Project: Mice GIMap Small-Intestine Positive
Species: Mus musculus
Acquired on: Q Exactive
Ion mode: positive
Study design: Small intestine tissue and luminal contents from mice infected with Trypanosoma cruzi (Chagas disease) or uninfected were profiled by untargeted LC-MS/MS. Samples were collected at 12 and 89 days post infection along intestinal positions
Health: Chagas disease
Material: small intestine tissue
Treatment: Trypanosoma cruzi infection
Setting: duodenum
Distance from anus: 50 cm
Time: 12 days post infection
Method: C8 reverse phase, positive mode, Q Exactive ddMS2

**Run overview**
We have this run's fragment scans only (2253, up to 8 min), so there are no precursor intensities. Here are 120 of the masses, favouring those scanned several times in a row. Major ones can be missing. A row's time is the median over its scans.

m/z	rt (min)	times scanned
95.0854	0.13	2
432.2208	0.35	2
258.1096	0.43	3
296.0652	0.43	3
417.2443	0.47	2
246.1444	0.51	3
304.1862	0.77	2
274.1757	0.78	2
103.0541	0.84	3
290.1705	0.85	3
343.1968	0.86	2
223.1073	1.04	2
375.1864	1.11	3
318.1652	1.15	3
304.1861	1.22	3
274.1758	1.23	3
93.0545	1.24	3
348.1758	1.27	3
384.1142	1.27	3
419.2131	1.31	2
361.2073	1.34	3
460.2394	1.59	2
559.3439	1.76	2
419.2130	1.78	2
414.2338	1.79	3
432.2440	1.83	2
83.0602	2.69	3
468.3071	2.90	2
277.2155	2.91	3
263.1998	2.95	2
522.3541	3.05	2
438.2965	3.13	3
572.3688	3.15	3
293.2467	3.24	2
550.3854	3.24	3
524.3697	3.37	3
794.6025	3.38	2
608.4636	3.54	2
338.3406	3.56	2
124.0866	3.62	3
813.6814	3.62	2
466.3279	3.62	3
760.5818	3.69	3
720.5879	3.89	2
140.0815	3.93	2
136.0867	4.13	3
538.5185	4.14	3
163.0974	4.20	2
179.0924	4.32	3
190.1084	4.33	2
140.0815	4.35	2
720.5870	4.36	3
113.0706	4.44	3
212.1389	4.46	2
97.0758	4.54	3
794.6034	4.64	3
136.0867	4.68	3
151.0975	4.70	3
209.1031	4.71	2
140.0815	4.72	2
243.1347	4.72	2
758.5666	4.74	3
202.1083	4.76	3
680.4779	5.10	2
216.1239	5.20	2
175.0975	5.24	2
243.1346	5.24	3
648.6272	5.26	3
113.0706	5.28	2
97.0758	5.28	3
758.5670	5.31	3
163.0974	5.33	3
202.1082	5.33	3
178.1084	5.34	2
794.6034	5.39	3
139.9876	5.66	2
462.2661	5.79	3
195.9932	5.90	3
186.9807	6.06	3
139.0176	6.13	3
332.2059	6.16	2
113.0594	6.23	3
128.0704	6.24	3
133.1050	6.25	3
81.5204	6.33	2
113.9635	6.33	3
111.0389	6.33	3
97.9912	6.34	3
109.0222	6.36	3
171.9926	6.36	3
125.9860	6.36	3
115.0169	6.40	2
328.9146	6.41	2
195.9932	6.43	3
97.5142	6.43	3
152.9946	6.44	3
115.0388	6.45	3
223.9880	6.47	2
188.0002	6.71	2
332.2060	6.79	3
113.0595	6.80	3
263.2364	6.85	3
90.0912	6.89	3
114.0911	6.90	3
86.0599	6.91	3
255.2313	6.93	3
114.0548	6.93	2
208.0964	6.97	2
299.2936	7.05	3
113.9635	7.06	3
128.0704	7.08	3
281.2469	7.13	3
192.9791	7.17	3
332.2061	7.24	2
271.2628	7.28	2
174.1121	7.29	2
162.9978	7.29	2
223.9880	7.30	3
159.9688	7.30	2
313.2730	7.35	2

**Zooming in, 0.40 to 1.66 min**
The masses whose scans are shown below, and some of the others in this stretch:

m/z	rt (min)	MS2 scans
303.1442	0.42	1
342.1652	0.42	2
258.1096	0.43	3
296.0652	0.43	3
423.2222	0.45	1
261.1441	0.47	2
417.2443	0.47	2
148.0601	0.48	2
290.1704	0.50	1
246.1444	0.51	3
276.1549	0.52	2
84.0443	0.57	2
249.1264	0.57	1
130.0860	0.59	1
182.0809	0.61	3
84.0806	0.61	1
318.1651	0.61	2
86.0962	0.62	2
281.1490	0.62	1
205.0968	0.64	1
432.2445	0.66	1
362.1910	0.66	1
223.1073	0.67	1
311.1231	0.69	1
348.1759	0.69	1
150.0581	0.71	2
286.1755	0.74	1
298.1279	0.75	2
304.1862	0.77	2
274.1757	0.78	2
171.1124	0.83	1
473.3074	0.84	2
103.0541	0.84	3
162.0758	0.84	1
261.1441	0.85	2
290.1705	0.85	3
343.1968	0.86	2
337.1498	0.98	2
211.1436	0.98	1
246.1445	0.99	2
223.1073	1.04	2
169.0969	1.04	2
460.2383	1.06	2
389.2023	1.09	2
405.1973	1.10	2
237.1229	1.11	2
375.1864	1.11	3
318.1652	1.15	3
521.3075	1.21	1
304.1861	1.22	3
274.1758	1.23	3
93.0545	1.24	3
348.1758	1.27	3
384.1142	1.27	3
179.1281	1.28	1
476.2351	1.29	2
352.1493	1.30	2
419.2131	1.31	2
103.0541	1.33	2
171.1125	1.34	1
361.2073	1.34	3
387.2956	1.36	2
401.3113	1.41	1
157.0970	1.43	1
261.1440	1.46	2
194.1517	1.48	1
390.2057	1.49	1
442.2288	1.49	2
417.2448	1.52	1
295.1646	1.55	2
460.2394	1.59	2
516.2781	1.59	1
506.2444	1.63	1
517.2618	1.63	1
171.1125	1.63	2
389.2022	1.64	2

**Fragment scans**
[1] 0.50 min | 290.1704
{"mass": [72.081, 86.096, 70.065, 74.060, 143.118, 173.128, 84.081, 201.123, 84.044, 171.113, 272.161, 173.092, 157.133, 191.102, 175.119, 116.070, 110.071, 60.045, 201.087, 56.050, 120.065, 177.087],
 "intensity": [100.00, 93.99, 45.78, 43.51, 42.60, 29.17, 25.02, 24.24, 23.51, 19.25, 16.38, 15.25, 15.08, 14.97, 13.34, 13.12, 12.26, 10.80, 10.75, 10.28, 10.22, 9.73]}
Ion C12H24N3O5+, likely [M+H]+ of C12H23N3O5; structure open. Estimated probability 0.96.
Ranked candidates for C12H23N3O5 [M+H]+:
Gly-Thr-Ile, CCC(C)C(NC(=O)C(NC(=O)CN)C(C)O)C(=O)O 0.08
Ser-Ala-Ile, CCC(C)C(NC(=O)C(C)NC(=O)C(N)CO)C(=O)O 0.04
Gly-Ile-Thr, CCC(C)C(NC(=O)CN)C(=O)NC(C(=O)O)C(C)O 0.04
not listed 0.84
Annotated peaks:
56.050 C3H6N+
60.045 C2H6NO+
70.065 C4H8N+
72.081 C4H10N+
74.060 C3H8NO+
84.044 C4H6NO+
84.081 C5H10N+
86.096 C5H12N+
110.071 C5H8N3+
116.070 C5H10NO2+
120.065 C4H10NO3+
143.118 C7H15N2O+
157.133 C8H17N2O+
171.113 C8H15N2O2+
173.092 C7H13N2O3+
173.128 C8H17N2O2+
177.087 C6H13N2O4+
191.102 C7H15N2O4+ (C5H9NO lost)
201.087 C8H13N2O4+ (C4H11NO lost)
201.123 C9H17N2O3+ (C3H7NO2 lost)
272.161 C12H22N3O4+ (H2O lost)

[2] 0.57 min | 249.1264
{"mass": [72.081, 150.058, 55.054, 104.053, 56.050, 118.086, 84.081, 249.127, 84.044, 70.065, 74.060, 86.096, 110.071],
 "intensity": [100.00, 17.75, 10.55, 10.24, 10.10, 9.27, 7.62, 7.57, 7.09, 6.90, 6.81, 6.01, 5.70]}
Level 3: C10H20N2O3S | [M+H]+ | N(C(=O)C(N)C(C)C)C(CCSC)C(=O)O or isomer. Belongs to Organic acids and derivatives / Carboxylic acids and derivatives.
Annotated peaks:
55.054 C4H7+
56.050 C3H6N+
70.065 C4H8N+
72.081 C4H10N+
84.044 C4H6NO+
84.081 C5H10N+
86.096 C5H12N+
104.053 C4H10NS+
150.058 C5H12NO2S+ (C5H9NO lost)
249.127 precursor

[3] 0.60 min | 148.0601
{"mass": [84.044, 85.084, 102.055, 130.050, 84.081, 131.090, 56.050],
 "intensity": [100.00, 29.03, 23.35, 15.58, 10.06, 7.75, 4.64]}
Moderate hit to glutamic acid, NC(CCC(=O)O)C(=O)O; C5H9NO4 as [M+H]+. The formula is firmer than the structure. (Organic acids and derivatives / Carboxylic acids and derivatives).
Annotated peaks:
56.050 C3H6N+ (C2H4O4 lost)
84.044 C4H6NO+ (CH2O2 + H2O lost)
102.055 C4H8NO2+ (CH2O2 lost)
130.050 C5H8NO3+ (H2O lost)

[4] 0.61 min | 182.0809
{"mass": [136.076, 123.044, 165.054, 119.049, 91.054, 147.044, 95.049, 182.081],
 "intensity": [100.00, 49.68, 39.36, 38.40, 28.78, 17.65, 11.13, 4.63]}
Neutral formula C9H11NO3 ([M+H]+); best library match Tyrosine, SMILES NC(Cc1ccc(O)cc1)C(=O)O. Compound class: Organic acids and derivatives / Carboxylic acids and derivatives.
Annotated peaks:
91.054 C7H7+ (C2H5NO3 lost)
95.049 C6H7O+ (C3H5NO2 lost)
119.049 C8H7O+ (CH5NO2 lost)
123.044 C7H7O2+ (C2H5NO lost)
136.076 C8H10NO+ (CH2O2 lost)
147.044 C9H7O2+ (H2O + NH3 lost)
165.054 C9H9O3+ (NH3 lost)
182.081 precursor

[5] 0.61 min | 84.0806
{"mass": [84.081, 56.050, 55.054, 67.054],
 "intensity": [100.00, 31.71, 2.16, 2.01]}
The ion is C5H10N+. Estimated probability 1.00.
Annotated peaks:
55.054 C4H7+ (CH3N lost)
56.050 C3H6N+ (C2H4 lost)
67.054 C5H7+ (NH3 lost)
84.081 precursor

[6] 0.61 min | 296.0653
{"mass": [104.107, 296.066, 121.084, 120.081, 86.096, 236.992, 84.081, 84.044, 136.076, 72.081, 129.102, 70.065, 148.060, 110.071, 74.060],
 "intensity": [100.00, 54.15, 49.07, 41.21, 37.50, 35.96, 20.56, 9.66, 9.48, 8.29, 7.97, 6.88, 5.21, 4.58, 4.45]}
[M+K]+ of C8H20NO6P: Glycero-3-phosphocholine, C[N+](C)(C)CCOP(=O)([O-])OCC(O)CO, or an isomer much like it. Estimated probability 0.97.
Annotated peaks:
70.065 C4H8N+
72.081 C4H10N+
74.060 C3H8NO+
84.044 C4H6NO+
84.081 C5H10N+
86.096 C5H12N+
104.107 C5H14NO+
120.081 C8H10N+
136.076 C8H10NO+
236.992 C5H11KO6P+ (C3H9N lost)
296.066 precursor

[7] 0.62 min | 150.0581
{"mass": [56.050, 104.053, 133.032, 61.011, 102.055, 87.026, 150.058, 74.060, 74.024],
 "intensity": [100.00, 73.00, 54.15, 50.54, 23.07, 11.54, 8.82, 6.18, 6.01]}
[M+H]+ of Methionine (C5H11NO2S); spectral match. CSCCC(N)C(=O)O. Class: Organic acids and derivatives > Carboxylic acids and derivatives.
Annotated peaks:
56.050 C3H6N+ (C2H6O2S lost)
61.011 C2H5S+ (C3H7NO2 lost)
74.024 C2H4NO2+ (C3H8S lost)
74.060 C3H8NO+ (C2H4OS lost)
87.026 C4H7S+ (CH5NO2 lost)
102.055 C4H8NO2+ (CH4S lost)
104.053 C4H10NS+ (CH2O2 lost)
133.032 C5H9O2S+ (NH3 lost)
150.058 precursor

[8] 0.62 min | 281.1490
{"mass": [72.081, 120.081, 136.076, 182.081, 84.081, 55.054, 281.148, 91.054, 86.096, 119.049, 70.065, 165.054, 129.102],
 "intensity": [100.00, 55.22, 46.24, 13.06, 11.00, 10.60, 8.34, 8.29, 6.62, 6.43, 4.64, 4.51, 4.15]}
Tentative: Val-Tyr (C14H20N2O4, [M+H]+), CC(C)C(N)C(=O)NC(Cc1ccc(O)cc1)C(=O)O, or a close isomer. Class: Carboxylic acids and derivatives.
Annotated peaks:
55.054 C4H7+
72.081 C4H10N+
91.054 C7H7+
119.049 C8H7O+
136.076 C8H10NO+
165.054 C9H9O3+
182.081 C9H12NO3+ (C5H9NO lost)
281.148 precursor

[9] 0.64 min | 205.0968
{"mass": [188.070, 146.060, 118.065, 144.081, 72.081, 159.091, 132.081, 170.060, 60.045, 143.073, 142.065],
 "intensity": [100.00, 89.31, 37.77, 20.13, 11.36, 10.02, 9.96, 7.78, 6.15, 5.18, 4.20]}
[M+H]+, C11H12N2O2, NC(Cc1c[nH]c2ccccc12)C(=O)O, Tryptophan [level 2]. (Indoles and derivatives).
Annotated peaks:
118.065 C8H8N+ (*c1c[nH]c2ccccc12)
132.081 C9H10N+ (*Cc1c[nH]c2ccccc12)
142.065 C10H8N+ (CH5NO2 lost)
144.081 C10H10N+ (CH3NO2 lost)
146.060 C9H8NO+ (C2H5NO lost)
159.091 C10H11N2+ tryptophan immonium
170.060 C11H8NO+ (H2O + NH3 lost)
188.070 C11H10NO2+ (NH3 lost)

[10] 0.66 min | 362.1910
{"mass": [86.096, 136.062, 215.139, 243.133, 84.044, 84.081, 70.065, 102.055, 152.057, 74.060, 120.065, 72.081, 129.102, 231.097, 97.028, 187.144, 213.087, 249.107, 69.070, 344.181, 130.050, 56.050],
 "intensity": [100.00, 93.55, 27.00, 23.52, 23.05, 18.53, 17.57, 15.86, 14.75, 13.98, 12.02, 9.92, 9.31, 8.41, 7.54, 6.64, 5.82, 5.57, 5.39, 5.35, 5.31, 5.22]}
Ion C15H28N3O7+, likely [M+H]+ of C15H27N3O7; structure open. Estimated probability 0.90.
Annotated peaks:
56.050 C3H6N+
69.070 C5H9+
70.065 C4H8N+
72.081 C4H10N+
74.060 C3H8NO+
84.044 C4H6NO+
84.081 C5H10N+
86.096 C5H12N+
97.028 C5H5O2+
102.055 C4H8NO2+
120.065 C4H10NO3+
129.102 C6H13N2O+
130.050 C5H8NO3+
187.144 C9H19N2O2+
213.087 C9H13N2O4+
215.139 C10H19N2O3+
231.097 C9H15N2O5+
243.133 C11H19N2O4+
249.107 C9H17N2O6+
344.181 C15H26N3O6+ (H2O lost)

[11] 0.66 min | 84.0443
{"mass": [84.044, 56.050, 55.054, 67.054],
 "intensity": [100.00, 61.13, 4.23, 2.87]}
The ion is C4H6NO+. May be an in-source fragment. Estimated probability 0.99.
Annotated peaks:
56.050 C3H6N+ (CO lost)
84.044 precursor

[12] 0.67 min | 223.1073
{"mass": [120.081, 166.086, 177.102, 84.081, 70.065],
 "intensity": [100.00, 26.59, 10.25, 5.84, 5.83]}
[M+H]+ of C11H14N2O3: Glycyl-phenylalanine, NCC(=O)NC(Cc1ccccc1)C(=O)O, or an isomer much like it. Estimated probability 0.93. Likely class: Carboxylic acids and derivatives.
Annotated peaks:
70.065 C4H8N+
84.081 C5H10N+
120.081 C8H10N+
166.086 C9H12NO2+ (C2H3NO lost)
177.102 C10H13N2O+ (CH2O2 lost)

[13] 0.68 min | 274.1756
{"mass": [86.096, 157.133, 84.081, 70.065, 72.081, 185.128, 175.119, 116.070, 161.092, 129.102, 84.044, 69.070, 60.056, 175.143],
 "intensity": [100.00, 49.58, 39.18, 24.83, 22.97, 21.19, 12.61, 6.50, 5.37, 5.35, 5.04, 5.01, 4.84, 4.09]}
Ion C12H24N3O4+, likely [M+H]+ of C12H23N3O4; structure open. Estimated probability 0.99. Likely class: Polypeptides.
Ranked candidates for C12H23N3O4 [M+H]+:
Ile-Ala-Ala, CCC(C)C(N)C(=O)NC(C)C(=O)NC(C)C(=O)O 0.15
Leu-Ala-Ala, CC(C)CC(N)C(=O)NC(C)C(=O)NC(C)C(=O)O 0.11
not listed 0.74
Annotated peaks:
69.070 C5H9+
70.065 C4H8N+
72.081 C4H10N+
84.044 C4H6NO+
84.081 C5H10N+
86.096 C5H12N+
116.070 C5H10NO2+
129.102 C6H13N2O+
157.133 C8H17N2O+
161.092 C6H13N2O3+
185.128 C9H17N2O2+ (C3H7NO2 lost)

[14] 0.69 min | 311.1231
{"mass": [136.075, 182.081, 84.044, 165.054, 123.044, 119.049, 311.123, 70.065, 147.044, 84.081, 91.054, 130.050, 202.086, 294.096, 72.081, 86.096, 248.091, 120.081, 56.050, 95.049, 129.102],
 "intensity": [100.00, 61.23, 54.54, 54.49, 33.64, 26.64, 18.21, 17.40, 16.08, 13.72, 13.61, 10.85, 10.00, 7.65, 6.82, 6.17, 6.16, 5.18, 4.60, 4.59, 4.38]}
Neutral formula C14H18N2O6 ([M+H]+); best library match Glutamyltyrosine, SMILES NC(CCC(=O)NC(Cc1ccc(O)cc1)C(=O)O)C(=O)O. Stereochemistry is not determined. (Organic acids and derivatives > Carboxylic acids and derivatives).
Annotated peaks:
84.044 C4H6NO+
91.054 C7H7+ benzyl/tropylium
95.049 C6H7O+ (*c1ccc(O)cc1)
119.049 C8H7O+
123.044 C7H7O2+
130.050 C5H8NO3+ (*C(=O)CCC(N)C(=O)O)
136.075 C8H10NO+ tyrosine immonium
147.044 C9H7O2+
165.054 C9H9O3+ (*C(Cc1ccc(O)cc1)C(=O)O)
182.081 C9H12NO3+ (*NC(Cc1ccc(O)cc1)C(=O)O)
202.086 C12H12NO2+
248.091 C13H14NO4+ (CH5NO2 lost)
294.096 C14H16NO6+ (NH3 lost)
311.123 precursor

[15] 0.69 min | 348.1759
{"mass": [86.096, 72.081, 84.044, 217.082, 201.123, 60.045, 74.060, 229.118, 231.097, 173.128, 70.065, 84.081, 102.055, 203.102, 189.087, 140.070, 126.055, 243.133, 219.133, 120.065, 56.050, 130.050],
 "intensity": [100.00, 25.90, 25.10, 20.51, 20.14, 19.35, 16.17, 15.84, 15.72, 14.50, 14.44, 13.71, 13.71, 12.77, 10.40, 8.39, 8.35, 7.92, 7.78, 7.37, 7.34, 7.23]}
Ion C14H26N3O7+, likely [M+H]+ of C14H25N3O7; structure open. Estimated probability 0.96. Likely class: Polypeptides.
Annotated peaks:
56.050 C3H6N+
60.045 C2H6NO+
70.065 C4H8N+
72.081 C4H10N+
74.060 C3H8NO+
84.044 C4H6NO+
84.081 C5H10N+
86.096 C5H12N+
102.055 C4H8NO2+
120.065 C4H10NO3+
126.055 C6H8NO2+
130.050 C5H8NO3+
140.070 C7H10NO2+
173.128 C8H17N2O2+
189.087 C7H13N2O4+
201.123 C9H17N2O3+
203.102 C8H15N2O4+
217.082 C8H13N2O5+
219.133 C9H19N2O4+
229.118 C10H17N2O4+
231.097 C9H15N2O5+
243.133 C11H19N2O4+

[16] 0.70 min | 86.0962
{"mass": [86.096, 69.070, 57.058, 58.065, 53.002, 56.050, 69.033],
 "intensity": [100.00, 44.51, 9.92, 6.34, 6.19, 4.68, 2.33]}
The ion is C5H12N+. May be an in-source fragment. Estimated probability 1.00.
Annotated peaks:
56.050 C3H6N+ (C2H6 lost)
58.065 C3H8N+ (C2H4 lost)
69.070 C5H9+ (NH3 lost)
86.096 precursor

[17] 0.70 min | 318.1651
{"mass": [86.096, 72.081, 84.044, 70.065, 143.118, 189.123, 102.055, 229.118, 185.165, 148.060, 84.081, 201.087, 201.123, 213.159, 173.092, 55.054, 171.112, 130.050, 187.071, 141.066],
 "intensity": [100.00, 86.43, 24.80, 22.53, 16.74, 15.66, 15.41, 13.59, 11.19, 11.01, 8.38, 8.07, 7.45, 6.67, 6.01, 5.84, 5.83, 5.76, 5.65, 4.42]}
Ion C13H24N3O6+, likely [M+H]+ of C13H23N3O6; structure open. Estimated probability 0.97.
Ranked candidates for C13H23N3O6 [M+H]+:
Ala-Val-Glu, CC(N)C(=O)NC(C(=O)NC(CCC(=O)O)C(=O)O)C(C)C 0.09
Val-Ala-Glu, CC(NC(=O)C(N)C(C)C)C(=O)NC(CCC(=O)O)C(=O)O 0.07
Gly-Ile-Glu, CCC(C)C(NC(=O)CN)C(=O)NC(CCC(=O)O)C(=O)O 0.03
not listed 0.81
Annotated peaks:
55.054 C4H7+
70.065 C4H8N+
72.081 C4H10N+
84.044 C4H6NO+
84.081 C5H10N+
86.096 C5H12N+
102.055 C4H8NO2+
130.050 C5H8NO3+
141.066 C6H9N2O2+
143.118 C7H15N2O+
148.060 C5H10NO4+
171.112 C8H15N2O2+
173.092 C7H13N2O3+
185.165 C10H21N2O+
187.071 C7H11N2O4+
189.123 C8H17N2O3+
201.087 C8H13N2O4+
201.123 C9H17N2O3+
213.159 C11H21N2O2+
229.118 C10H17N2O4+ (C3H7NO2 lost)

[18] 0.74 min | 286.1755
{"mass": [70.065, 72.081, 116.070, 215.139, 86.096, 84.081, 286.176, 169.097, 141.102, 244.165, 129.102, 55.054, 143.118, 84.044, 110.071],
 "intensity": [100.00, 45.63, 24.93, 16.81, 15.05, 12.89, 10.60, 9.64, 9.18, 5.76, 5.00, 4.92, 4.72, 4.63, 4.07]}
Ion C13H24N3O4+, likely [M+H]+ of C13H23N3O4; structure open. Estimated probability 1.00. Likely class: Carboxylic acids and derivatives.
Annotated peaks:
55.054 C4H7+
70.065 C4H8N+
72.081 C4H10N+
84.044 C4H6NO+
84.081 C5H10N+
86.096 C5H12N+
110.071 C5H8N3+
116.070 C5H10NO2+
129.102 C6H13N2O+
141.102 C7H13N2O+
143.118 C7H15N2O+
169.097 C8H13N2O2+
215.139 C10H19N2O3+ (C3H5NO lost)
244.165 C11H22N3O3+ (C2H2O lost)
286.176 precursor

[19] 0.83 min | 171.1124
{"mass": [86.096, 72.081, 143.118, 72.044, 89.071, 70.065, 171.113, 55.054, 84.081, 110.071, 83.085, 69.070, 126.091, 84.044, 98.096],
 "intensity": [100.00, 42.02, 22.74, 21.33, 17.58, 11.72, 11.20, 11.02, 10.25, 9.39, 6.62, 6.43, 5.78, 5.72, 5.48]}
The ion is C8H15N2O2+. Estimated probability 1.00.
Annotated peaks:
55.054 C4H7+
69.070 C5H9+
70.065 C4H8N+
72.044 C3H6NO+ (C5H9NO lost)
72.081 C4H10N+ (C4H5NO2 lost)
83.085 C6H11+ (C2H4N2O2 lost)
84.044 C4H6NO+ (C4H9NO lost)
84.081 C5H10N+ (C3H5NO2 lost)
86.096 C5H12N+ (C3H3NO2 lost)
89.071 C3H9N2O+ (C5H6O lost)
98.096 C6H12N+ (C2H3NO2 lost)
126.091 C7H12NO+ (CH3NO lost)
143.118 C7H15N2O+ (CO lost)
171.113 precursor

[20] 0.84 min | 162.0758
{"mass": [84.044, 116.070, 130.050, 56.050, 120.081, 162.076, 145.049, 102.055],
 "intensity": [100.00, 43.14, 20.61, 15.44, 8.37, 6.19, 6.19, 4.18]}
C6H11NO4, seen as [M+H]+. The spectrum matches Glutamic acid gamma methyl ester, C(=O)(O)C(N)CCC(=O)OC (MSI level 2).
Annotated peaks:
56.050 C3H6N+
84.044 C4H6NO+ (C2H6O3 lost)
102.055 C4H8NO2+ (*CCC(N)C(=O)O)
116.070 C5H10NO2+ (CH2O2 lost)
130.050 C5H8NO3+ (CH4O lost)
145.049 C6H9O4+ (NH3 lost)
162.076 precursor

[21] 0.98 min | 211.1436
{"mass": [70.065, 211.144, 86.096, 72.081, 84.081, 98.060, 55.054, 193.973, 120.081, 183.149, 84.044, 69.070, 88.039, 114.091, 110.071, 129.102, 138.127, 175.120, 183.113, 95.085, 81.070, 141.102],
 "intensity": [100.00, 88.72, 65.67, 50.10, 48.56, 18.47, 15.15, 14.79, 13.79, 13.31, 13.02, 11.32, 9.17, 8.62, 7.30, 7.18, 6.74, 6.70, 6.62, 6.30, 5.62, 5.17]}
The ion is C11H19N2O2+. Estimated probability 1.00. Likely class: Carboxylic acids and derivatives.
Annotated peaks:
55.054 C4H7+
69.070 C5H9+
70.065 C4H8N+
72.081 C4H10N+
81.070 C6H9+
84.044 C4H6NO+
84.081 C5H10N+
86.096 C5H12N+
88.039 C3H6NO2+
95.085 C7H11+
98.060 C5H8NO+
114.091 C6H12NO+ (C5H7NO lost)
120.081 C8H10N+ (C3H9NO2 lost)
129.102 C6H13N2O+ (C5H6O lost)
138.127 C9H16N+ (C2H3NO2 lost)
141.102 C7H13N2O+ (C4H6O lost)
183.113 C9H15N2O2+ (C2H4 lost)
183.149 C10H19N2O+ (CO lost)
211.144 precursor

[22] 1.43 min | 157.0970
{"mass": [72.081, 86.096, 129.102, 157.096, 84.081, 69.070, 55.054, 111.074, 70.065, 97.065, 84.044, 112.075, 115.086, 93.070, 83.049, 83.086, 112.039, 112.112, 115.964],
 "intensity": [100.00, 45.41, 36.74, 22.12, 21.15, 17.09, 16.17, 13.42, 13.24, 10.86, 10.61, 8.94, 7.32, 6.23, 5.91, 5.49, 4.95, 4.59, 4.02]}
The ion is C7H13N2O2+. Estimated probability 1.00.
Annotated peaks:
55.054 C4H7+
69.070 C5H9+ (C2H4N2O2 lost)
70.065 C4H8N+ (C3H5NO2 lost)
72.081 C4H10N+ (C3H3NO2 lost)
83.049 C5H7O+ (C2H6N2O lost)
83.086 C6H11+ (CH2N2O2 lost)
84.044 C4H6NO+ (C3H7NO lost)
84.081 C5H10N+ (C2H3NO2 lost)
86.096 C5H12N+ (C2HNO2 lost)
97.065 C6H9O+ (CH4N2O lost)
112.039 C5H6NO2+ (C2H7N lost)
112.075 C6H10NO+ (CH3NO lost)
115.086 C5H11N2O+ (C2H2O lost)
129.102 C6H13N2O+ (CO lost)
157.096 precursor

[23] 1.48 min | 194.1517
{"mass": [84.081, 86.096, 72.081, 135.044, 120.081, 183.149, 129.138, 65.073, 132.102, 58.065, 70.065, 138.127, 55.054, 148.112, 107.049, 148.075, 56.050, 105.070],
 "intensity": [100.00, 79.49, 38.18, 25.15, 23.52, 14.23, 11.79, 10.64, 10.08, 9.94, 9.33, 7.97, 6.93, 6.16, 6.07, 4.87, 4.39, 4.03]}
Fragments with one fitting formula: 148.112 C10H14N+, 138.127 C9H16N+, 129.138 C7H17N2+, 120.081 C8H10N+, 107.049 C7H7O+, 86.096 C5H12N+, 84.081 C5H10N+, 72.081 C4H10N+, 70.065 C4H8N+, 58.065 C3H8N+, 55.054 C4H7+.

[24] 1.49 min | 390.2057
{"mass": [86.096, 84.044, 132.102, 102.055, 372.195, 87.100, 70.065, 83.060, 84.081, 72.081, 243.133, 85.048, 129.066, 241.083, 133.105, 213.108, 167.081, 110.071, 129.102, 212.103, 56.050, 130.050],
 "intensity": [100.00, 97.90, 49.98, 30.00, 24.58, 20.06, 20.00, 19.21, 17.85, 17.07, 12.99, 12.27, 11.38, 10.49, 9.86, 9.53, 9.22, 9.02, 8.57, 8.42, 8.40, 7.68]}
Tentative composition C16H29N4O7+. What was isolated is the M+1 isotope of that ion. Estimated probability 0.60.

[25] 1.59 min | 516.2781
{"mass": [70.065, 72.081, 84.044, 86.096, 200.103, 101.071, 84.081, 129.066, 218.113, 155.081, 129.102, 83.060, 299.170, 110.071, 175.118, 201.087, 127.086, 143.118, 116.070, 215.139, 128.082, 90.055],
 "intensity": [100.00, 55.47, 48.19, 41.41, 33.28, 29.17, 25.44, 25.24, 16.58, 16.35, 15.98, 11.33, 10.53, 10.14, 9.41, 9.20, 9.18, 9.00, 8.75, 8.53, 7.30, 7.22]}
Tentative composition C21H38N7O8+. This scan alone may not settle the call. Estimated probability 0.55.
Annotated peaks:
70.065 C4H8N+
72.081 C4H10N+
83.060 C4H7N2+
84.044 C4H6NO+
84.081 C5H10N+
86.096 C5H12N+
90.055 C3H8NO2+
101.071 C4H9N2O+
110.071 C5H8N3+
116.070 C5H10NO2+
127.086 C6H11N2O+
128.082 C5H10N3O+
129.066 C5H9N2O2+
129.102 C6H13N2O+
143.118 C7H15N2O+
155.081 C7H11N2O2+
175.118 C6H15N4O2+
200.103 C8H14N3O3+
201.087 C8H13N2O4+
215.139 C10H19N2O3+
218.113 C8H16N3O4+

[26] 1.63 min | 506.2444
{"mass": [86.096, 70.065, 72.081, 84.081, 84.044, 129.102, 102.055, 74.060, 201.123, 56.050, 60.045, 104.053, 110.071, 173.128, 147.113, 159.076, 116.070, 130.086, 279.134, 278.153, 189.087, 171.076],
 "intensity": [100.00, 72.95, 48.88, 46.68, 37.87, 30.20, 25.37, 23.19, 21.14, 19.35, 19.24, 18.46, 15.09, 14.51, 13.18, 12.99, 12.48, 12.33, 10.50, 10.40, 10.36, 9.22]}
Tentative composition C20H36N5O10+. Estimated probability 0.65.
Annotated peaks:
56.050 C3H6N+
60.045 C2H6NO+
70.065 C4H8N+
72.081 C4H10N+
74.060 C3H8NO+
84.044 C4H6NO+
84.081 C5H10N+
86.096 C5H12N+
102.055 C4H8NO2+
110.071 C5H8N3+
116.070 C5H10NO2+
129.102 C6H13N2O+
130.086 C6H12NO2+
147.113 C6H15N2O2+
159.076 C6H11N2O3+
171.076 C7H11N2O3+
173.128 C8H17N2O2+
189.087 C7H13N2O4+
201.123 C9H17N2O3+
279.134 C14H19N2O4+

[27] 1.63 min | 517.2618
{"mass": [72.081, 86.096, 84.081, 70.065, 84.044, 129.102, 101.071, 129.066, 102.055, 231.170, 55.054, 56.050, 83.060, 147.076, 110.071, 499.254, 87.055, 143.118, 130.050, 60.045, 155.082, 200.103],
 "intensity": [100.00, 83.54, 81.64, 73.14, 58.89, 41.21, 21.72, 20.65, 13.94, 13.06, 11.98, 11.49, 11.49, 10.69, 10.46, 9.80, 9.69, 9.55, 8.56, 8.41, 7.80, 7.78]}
Tentative composition C21H37N6O9+. Estimated probability 0.69.
Annotated peaks:
55.054 C4H7+
56.050 C3H6N+
60.045 C2H6NO+
70.065 C4H8N+
72.081 C4H10N+
83.060 C4H7N2+
84.044 C4H6NO+
84.081 C5H10N+
86.096 C5H12N+
87.055 C3H7N2O+
101.071 C4H9N2O+
102.055 C4H8NO2+
110.071 C5H8N3+
129.066 C5H9N2O2+
129.102 C6H13N2O+
130.050 C5H8NO3+
143.118 C7H15N2O+
147.076 C5H11N2O3+
155.082 C7H11N2O2+
200.103 C8H14N3O3+
231.170 C11H23N2O3+

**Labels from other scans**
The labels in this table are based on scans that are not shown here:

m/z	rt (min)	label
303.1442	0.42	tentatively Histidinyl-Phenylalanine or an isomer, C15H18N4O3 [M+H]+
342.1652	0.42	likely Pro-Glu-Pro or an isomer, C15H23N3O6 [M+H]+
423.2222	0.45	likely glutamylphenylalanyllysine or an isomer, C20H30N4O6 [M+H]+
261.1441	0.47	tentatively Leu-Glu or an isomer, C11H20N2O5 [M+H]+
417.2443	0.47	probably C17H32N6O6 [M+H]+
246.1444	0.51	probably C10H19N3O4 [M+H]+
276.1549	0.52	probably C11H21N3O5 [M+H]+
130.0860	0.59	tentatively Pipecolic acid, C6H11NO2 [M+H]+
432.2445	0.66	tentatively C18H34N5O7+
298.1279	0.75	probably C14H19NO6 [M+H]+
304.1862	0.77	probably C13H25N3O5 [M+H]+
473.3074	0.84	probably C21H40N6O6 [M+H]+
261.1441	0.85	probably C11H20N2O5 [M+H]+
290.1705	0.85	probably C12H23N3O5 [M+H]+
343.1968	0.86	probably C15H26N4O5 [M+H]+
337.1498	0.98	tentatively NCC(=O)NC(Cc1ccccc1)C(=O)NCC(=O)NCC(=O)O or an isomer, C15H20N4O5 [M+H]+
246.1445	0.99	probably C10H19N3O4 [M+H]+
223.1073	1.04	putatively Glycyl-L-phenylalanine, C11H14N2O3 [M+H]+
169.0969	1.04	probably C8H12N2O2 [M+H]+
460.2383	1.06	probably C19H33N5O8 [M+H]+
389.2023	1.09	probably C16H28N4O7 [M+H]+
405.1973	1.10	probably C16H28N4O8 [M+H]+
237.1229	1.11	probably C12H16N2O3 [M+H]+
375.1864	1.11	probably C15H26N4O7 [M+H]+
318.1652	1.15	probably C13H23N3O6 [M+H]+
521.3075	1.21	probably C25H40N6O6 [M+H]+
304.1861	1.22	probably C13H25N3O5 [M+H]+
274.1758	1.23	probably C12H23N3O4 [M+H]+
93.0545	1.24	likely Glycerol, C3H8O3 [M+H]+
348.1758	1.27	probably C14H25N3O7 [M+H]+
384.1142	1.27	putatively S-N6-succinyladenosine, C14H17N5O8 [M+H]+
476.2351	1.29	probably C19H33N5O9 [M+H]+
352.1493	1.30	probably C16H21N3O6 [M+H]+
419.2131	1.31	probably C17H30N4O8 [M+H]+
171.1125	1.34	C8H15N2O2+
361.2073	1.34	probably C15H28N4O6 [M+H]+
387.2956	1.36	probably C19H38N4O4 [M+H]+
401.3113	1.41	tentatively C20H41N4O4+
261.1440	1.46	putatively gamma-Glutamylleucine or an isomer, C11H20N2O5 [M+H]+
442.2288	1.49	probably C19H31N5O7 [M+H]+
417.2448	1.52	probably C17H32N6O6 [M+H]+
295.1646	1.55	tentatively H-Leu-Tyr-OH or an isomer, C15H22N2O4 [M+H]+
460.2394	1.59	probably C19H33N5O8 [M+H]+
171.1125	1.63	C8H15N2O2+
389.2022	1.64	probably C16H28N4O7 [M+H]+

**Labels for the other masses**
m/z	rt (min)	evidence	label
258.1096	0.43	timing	probably [M+H]+ of the molecule that gives 296.0652 (Glycero-3-phosphocholine or an isomer)
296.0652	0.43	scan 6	Glycero-3-phosphocholine or an isomer, C8H20NO6P [M+K]+
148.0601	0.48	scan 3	tentatively glutamic acid or an isomer, C5H9NO4 [M+H]+
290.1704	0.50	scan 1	probably C12H23N3O5 [M+H]+
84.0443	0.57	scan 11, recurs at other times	C4H6NO+ (perhaps background, or a peak's tail)
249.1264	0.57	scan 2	tentatively CSCCC(NC(=O)C(N)C(C)C)C(=O)O or an isomer, C10H20N2O3S [M+H]+
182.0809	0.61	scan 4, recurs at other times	putatively Tyrosine, C9H11NO3 [M+H]+ (perhaps background, or a peak's tail)
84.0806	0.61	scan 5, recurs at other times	C5H10N+ (perhaps background, or a peak's tail)
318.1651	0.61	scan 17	probably C13H23N3O6 [M+H]+
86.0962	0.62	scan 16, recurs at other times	C5H12N+ (perhaps background, or a peak's tail)
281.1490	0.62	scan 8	tentatively Val-Tyr or an isomer, C14H20N2O4 [M+H]+
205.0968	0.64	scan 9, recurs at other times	putatively Tryptophan, C11H12N2O2 [M+H]+ (perhaps background, or a peak's tail)
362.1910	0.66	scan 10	probably C15H27N3O7 [M+H]+
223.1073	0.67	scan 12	Glycyl-phenylalanine or an isomer, C11H14N2O3 [M+H]+
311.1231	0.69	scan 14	putatively Glutamyltyrosine, C14H18N2O6 [M+H]+
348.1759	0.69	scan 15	probably C14H25N3O7 [M+H]+
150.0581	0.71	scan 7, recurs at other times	putatively Methionine, C5H11NO2S [M+H]+ (perhaps background, or a peak's tail)
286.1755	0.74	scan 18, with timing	probably [M+H-H2O]+ of the molecule that gives 304.1862 (C13H25N3O5)
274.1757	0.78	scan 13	probably C12H23N3O4 [M+H]+
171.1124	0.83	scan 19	C8H15N2O2+
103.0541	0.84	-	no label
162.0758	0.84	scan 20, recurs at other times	putatively Glutamic acid gamma methyl ester, C6H11NO4 [M+H]+ (perhaps background, or a peak's tail)
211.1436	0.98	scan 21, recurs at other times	C11H19N2O2+ (perhaps background, or a peak's tail)
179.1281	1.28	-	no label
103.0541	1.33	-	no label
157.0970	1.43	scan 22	C7H13N2O2+
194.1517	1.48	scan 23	no label
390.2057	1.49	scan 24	perhaps an isotope peak of C16H29N4O7+
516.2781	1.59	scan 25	tentatively C21H38N7O8+
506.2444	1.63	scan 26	tentatively C20H36N5O10+
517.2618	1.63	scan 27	tentatively C21H37N6O9+

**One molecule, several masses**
- At 0.43 min, 2 masses probably come from one molecule, Glycero-3-phosphocholine or an isomer (C8H20NO6P): 296.0652 [M+K]+ and 258.1096 [M+H]+.
- At 0.77 min, 2 masses probably come from one molecule, C13H25N3O5: 304.1862 [M+H]+ and 286.1755 [M+H-H2O]+.